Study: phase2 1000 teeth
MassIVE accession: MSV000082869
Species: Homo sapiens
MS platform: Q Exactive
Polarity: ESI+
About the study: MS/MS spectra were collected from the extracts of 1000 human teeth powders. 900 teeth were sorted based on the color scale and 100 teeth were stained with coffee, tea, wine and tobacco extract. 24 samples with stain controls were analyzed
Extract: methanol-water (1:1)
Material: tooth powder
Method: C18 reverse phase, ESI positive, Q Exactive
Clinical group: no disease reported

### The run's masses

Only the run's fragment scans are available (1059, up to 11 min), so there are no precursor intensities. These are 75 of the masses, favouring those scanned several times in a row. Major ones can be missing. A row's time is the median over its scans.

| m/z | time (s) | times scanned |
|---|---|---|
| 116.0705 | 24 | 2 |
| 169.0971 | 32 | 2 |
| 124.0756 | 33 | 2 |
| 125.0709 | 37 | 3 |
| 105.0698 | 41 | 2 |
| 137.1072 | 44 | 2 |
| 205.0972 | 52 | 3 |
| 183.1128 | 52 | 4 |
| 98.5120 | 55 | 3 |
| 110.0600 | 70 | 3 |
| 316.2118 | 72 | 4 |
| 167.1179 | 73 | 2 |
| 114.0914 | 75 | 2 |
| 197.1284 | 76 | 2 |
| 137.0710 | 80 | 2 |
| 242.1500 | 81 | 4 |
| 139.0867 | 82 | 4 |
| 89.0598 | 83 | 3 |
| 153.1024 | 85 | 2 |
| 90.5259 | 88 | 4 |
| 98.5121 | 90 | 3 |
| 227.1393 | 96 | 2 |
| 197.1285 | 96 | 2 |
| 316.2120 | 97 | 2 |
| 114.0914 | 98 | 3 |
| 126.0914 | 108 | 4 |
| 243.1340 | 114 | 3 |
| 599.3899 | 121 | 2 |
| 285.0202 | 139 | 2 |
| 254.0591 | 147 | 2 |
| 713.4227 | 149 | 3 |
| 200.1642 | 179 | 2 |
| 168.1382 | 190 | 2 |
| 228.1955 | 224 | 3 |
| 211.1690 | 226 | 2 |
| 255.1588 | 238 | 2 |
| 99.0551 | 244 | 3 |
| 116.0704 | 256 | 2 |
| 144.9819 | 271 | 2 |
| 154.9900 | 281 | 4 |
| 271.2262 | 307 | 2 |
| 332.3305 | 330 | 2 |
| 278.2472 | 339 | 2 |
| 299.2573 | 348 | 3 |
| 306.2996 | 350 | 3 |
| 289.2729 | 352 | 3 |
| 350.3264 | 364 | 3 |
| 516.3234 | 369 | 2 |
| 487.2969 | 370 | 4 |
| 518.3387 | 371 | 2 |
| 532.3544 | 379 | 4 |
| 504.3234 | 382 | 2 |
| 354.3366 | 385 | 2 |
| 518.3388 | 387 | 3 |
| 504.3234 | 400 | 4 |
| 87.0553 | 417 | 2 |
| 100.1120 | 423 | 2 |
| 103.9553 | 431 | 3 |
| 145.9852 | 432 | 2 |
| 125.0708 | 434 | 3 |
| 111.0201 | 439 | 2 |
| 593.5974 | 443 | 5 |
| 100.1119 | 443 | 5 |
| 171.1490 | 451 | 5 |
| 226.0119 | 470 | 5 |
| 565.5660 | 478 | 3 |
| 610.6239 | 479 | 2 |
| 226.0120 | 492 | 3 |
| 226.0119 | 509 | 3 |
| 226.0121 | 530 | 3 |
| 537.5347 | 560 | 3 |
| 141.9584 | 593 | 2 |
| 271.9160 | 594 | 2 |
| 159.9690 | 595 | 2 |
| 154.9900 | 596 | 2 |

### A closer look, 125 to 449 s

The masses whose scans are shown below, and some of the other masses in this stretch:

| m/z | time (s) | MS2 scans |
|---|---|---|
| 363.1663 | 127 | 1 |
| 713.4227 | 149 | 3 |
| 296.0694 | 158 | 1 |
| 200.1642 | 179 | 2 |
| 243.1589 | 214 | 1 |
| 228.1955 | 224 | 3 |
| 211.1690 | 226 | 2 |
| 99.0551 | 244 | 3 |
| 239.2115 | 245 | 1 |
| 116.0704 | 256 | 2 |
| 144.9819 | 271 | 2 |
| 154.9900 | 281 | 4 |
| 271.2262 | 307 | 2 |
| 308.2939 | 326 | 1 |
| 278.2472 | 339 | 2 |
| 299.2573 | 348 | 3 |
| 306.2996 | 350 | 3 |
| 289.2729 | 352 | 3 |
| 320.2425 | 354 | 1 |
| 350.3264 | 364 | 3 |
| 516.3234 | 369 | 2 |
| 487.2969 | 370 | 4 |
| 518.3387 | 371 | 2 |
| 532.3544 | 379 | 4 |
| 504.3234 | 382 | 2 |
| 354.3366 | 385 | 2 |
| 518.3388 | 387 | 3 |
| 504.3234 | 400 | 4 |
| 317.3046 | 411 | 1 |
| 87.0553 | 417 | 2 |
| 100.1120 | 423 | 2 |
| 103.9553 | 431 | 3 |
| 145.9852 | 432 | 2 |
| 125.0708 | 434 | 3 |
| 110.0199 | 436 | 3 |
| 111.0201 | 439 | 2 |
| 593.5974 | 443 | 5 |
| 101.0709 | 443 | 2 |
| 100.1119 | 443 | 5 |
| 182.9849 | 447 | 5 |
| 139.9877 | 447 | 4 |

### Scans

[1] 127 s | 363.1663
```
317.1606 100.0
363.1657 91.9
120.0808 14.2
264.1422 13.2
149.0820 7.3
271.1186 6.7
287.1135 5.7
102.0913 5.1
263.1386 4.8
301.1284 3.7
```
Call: Neutral losses: CH2O2 to 317.1606. Candidate ion formulas, none certain: C17H23N4O5+ 0.56. Top candidate: [M+H]+ of C17H22N4O5. Assuming C17H23N4O5+: assigned ions: 317.1606 C16H21N4O3+, 287.1135 C14H15N4O3+, 271.1186 C14H15N4O2+, 263.1386 C14H19N2O3+, 149.0820 C7H9N4+, 120.0808 C8H10N+, 102.0913 C5H12NO+.

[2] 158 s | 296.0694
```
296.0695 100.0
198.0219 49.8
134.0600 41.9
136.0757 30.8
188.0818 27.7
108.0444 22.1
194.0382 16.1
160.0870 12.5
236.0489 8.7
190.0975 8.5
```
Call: C12H13N3O4S, seen as [M+H]+. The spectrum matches Acetyl-sulfamethoxazole, CC(=O)Nc1ccc(S(=O)(=O)Nc2cc(C)on2)cc1 (MSI level 2).
Annotated peaks:
108.0444 C6H6NO+ (loss of C6H8N2O3S)
134.0600 C8H8NO+ from *c1ccc(NC(C)=O)cc1
136.0757 C8H10NO+ from *c1ccc(NC(C)=O)cc1
160.0870 C9H10N3+ (loss of C3H4O4S)
188.0818 C10H10N3O+ (loss of C2H4O3S)
190.0975 C10H12N3O+ (loss of C2H2O3S)
194.0382 C8H8N3OS+ (loss of C4H6O3)
198.0219 C8H8NO3S+ from *S(=O)(=O)c1ccc(NC(C)=O)cc1
236.0489 C10H10N3O2S+ (loss of C2H4O2)
296.0695 C12H14N3O4S+ (precursor)

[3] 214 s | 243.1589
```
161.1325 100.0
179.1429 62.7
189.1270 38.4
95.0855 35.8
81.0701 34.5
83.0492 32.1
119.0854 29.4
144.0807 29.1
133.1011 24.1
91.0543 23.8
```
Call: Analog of Dodecanedioic acid (O=C(O)CCCCCCCCCCC(=O)O); mass difference +12.0000, +C. Ion C13H23O4+, neutral C13H22O4. The link is tentative.
Annotated peaks:
81.0701 C6H9+ (loss of C7H14O4)
83.0492 C5H7O+ (loss of C8H16O3)
91.0543 C7H7+
95.0855 C7H11+ (loss of C6H12O4)
119.0854 C9H11+
133.1011 C10H13+
161.1325 C12H17+
179.1429 C12H19O+ (loss of CH2O2 + H2O)
189.1270 C13H17O+ (loss of 3 H2O)

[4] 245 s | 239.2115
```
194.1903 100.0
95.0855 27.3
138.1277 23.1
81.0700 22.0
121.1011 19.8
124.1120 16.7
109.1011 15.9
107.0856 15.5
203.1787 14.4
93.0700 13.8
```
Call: Composition C14H27N2O+; not identified further.
Annotated peaks:
81.0700 C6H9+ (loss of C8H18N2O)
93.0700 C7H9+ (loss of C7H18N2O)
95.0855 C7H11+ (loss of C7H16N2O)
107.0856 C8H11+ (loss of C6H16N2O)
109.1011 C8H13+ (loss of C6H14N2O)
121.1011 C9H13+ (loss of C5H14N2O)
124.1120 C8H14N+ (loss of C6H13NO)
138.1277 C9H16N+ (loss of C5H11NO)
194.1903 C13H24N+ (loss of CH3NO)

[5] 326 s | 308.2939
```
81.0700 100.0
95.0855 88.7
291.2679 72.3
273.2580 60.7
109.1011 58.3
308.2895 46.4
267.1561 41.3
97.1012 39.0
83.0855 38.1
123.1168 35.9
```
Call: Composition C20H38NO+; not identified further.
Annotated peaks:
81.0700 C6H9+
83.0855 C6H11+
95.0855 C7H11+
97.1012 C7H13+
109.1011 C8H13+ (loss of C12H25NO)
123.1168 C9H15+ (loss of C11H23NO)
273.2580 C20H33+ (loss of H2O + NH3)
291.2679 C20H35O+ (loss of NH3)

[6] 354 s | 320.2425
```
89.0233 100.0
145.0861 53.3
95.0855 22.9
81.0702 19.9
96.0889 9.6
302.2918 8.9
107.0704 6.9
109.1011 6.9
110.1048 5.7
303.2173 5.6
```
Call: Ion C16H34NO5+, likely [M+NH4]+ of C16H30O5; structure open.
Annotated peaks:
81.0702 C6H9+
89.0233 C3H5O3+
95.0855 C7H11+
107.0704 C4H11O3+
109.1011 C8H13+
145.0861 C7H13O3+ (loss of C9H21NO2)
303.2173 C16H31O5+ (loss of NH3)

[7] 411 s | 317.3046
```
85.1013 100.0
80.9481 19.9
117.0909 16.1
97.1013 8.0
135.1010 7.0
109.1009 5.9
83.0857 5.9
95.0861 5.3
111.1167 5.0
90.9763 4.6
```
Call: Ion C19H41O3+, likely [M+H]+ of C19H40O3; structure open.
Annotated peaks:
83.0857 C6H11+
85.1013 C6H13+
95.0861 C7H11+
97.1013 C7H13+
109.1009 C8H13+
111.1167 C8H15+
117.0909 C6H13O2+
135.1010 C6H15O3+ (loss of C13H26)

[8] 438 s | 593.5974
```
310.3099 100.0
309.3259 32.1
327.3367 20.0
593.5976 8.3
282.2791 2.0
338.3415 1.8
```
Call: Likely CCCCCCCCCCCCCCCCCC(=O)NCCNC(=O)CCCCCCCCCCCCCCCCC or a close isomer (C38H76N2O2, [M+H]+). Class: Fatty Acyls.
Annotated peaks:
309.3259 C20H41N2+
310.3099 C20H40NO+
327.3367 C20H43N2O+
593.5976 C38H77N2O2+ (precursor)

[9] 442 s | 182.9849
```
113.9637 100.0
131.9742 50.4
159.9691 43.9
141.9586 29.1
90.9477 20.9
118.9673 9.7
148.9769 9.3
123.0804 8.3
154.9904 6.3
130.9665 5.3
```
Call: Reads as inorganic or metal-containing ion.

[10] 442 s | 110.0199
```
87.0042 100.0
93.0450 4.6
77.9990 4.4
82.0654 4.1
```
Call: Reads as inorganic or metal-containing ion. A better scan would help confirm this.

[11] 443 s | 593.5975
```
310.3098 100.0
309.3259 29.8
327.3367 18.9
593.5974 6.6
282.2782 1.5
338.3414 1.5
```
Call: Likely CCCCCCCCCCCCCCCCCC(=O)NCCNC(=O)CCCCCCCCCCCCCCCCC or a close isomer (C38H76N2O2, [M+H]+). Class: Fatty Acyls.
Annotated peaks:
309.3259 C20H41N2+
310.3098 C20H40NO+
327.3367 C20H43N2O+
593.5974 C38H77N2O2+ (precursor)

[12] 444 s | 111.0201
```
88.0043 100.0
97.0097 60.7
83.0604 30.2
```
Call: Tentative composition C2H8O3P+.

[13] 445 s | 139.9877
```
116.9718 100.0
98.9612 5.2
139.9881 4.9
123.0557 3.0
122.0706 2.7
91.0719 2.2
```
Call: Reads as inorganic or metal-containing ion.

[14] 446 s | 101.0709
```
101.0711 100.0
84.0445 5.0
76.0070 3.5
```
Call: Ion C4H9N2O+, likely [M+H]+ of C4H8N2O; structure open.
Annotated peaks:
84.0445 C4H6NO+ (loss of NH3)
101.0711 C4H9N2O+ (precursor)

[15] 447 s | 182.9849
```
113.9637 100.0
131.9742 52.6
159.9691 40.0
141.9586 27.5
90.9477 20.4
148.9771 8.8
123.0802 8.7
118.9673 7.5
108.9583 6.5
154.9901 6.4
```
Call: Reads as inorganic or metal-containing ion.

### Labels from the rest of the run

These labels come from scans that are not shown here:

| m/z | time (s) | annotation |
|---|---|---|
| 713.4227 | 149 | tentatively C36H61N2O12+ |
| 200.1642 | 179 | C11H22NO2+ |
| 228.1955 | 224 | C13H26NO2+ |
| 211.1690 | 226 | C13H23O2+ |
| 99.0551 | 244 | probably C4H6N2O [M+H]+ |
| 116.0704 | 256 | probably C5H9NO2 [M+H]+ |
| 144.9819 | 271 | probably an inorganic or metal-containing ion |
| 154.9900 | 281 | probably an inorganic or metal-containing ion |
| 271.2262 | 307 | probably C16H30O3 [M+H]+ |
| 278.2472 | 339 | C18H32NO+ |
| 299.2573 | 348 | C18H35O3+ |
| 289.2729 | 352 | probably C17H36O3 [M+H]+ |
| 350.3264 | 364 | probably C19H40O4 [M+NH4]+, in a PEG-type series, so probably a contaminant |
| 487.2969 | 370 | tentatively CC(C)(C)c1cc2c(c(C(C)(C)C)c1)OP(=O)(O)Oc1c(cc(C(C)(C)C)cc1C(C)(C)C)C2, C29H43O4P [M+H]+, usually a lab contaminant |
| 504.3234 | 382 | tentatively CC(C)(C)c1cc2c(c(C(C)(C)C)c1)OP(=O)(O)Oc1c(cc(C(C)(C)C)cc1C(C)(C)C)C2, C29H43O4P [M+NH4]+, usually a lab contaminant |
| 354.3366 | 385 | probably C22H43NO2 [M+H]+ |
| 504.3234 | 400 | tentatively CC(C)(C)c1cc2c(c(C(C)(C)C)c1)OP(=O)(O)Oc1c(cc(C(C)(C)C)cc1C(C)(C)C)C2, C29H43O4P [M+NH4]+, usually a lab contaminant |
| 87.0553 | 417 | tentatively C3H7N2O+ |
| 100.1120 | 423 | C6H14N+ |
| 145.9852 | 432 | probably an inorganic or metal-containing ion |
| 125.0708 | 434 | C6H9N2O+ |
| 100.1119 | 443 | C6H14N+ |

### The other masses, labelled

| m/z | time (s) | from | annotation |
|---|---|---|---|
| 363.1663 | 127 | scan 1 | no label |
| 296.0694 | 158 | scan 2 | putatively Acetyl-sulfamethoxazole, C12H13N3O4S [M+H]+ |
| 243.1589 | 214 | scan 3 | C13H23O4+ |
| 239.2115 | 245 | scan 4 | C14H27N2O+ |
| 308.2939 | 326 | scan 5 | C20H38NO+ |
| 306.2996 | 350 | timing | probably [M+NH4]+ of the molecule that gives 289.2729 (C17H36O3) |
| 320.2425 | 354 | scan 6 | probably C16H30O5 [M+NH4]+ |
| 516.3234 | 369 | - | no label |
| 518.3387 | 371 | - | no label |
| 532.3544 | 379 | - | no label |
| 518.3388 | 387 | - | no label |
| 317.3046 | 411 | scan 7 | probably C19H40O3 [M+H]+ |
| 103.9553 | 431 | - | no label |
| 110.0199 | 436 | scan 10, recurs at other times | probably an inorganic or metal-containing ion (perhaps background, or a peak's tail) |
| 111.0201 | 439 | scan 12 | tentatively C2H8O3P+ |
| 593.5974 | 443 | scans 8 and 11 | likely CCCCCCCCCCCCCCCCCC(=O)NCCNC(=O)CCCCCCCCCCCCCCCCC or an isomer, C38H76N2O2 [M+H]+, usually a lab contaminant |
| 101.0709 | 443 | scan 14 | probably C4H8N2O [M+H]+ |
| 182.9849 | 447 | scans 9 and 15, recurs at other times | probably an inorganic or metal-containing ion (perhaps background, or a peak's tail) |
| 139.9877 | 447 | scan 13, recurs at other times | probably an inorganic or metal-containing ion (perhaps background, or a peak's tail) |

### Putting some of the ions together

- At 352 s, 2 masses probably come from one molecule, C17H36O3: 289.2729 [M+H]+ and 306.2996 [M+NH4]+.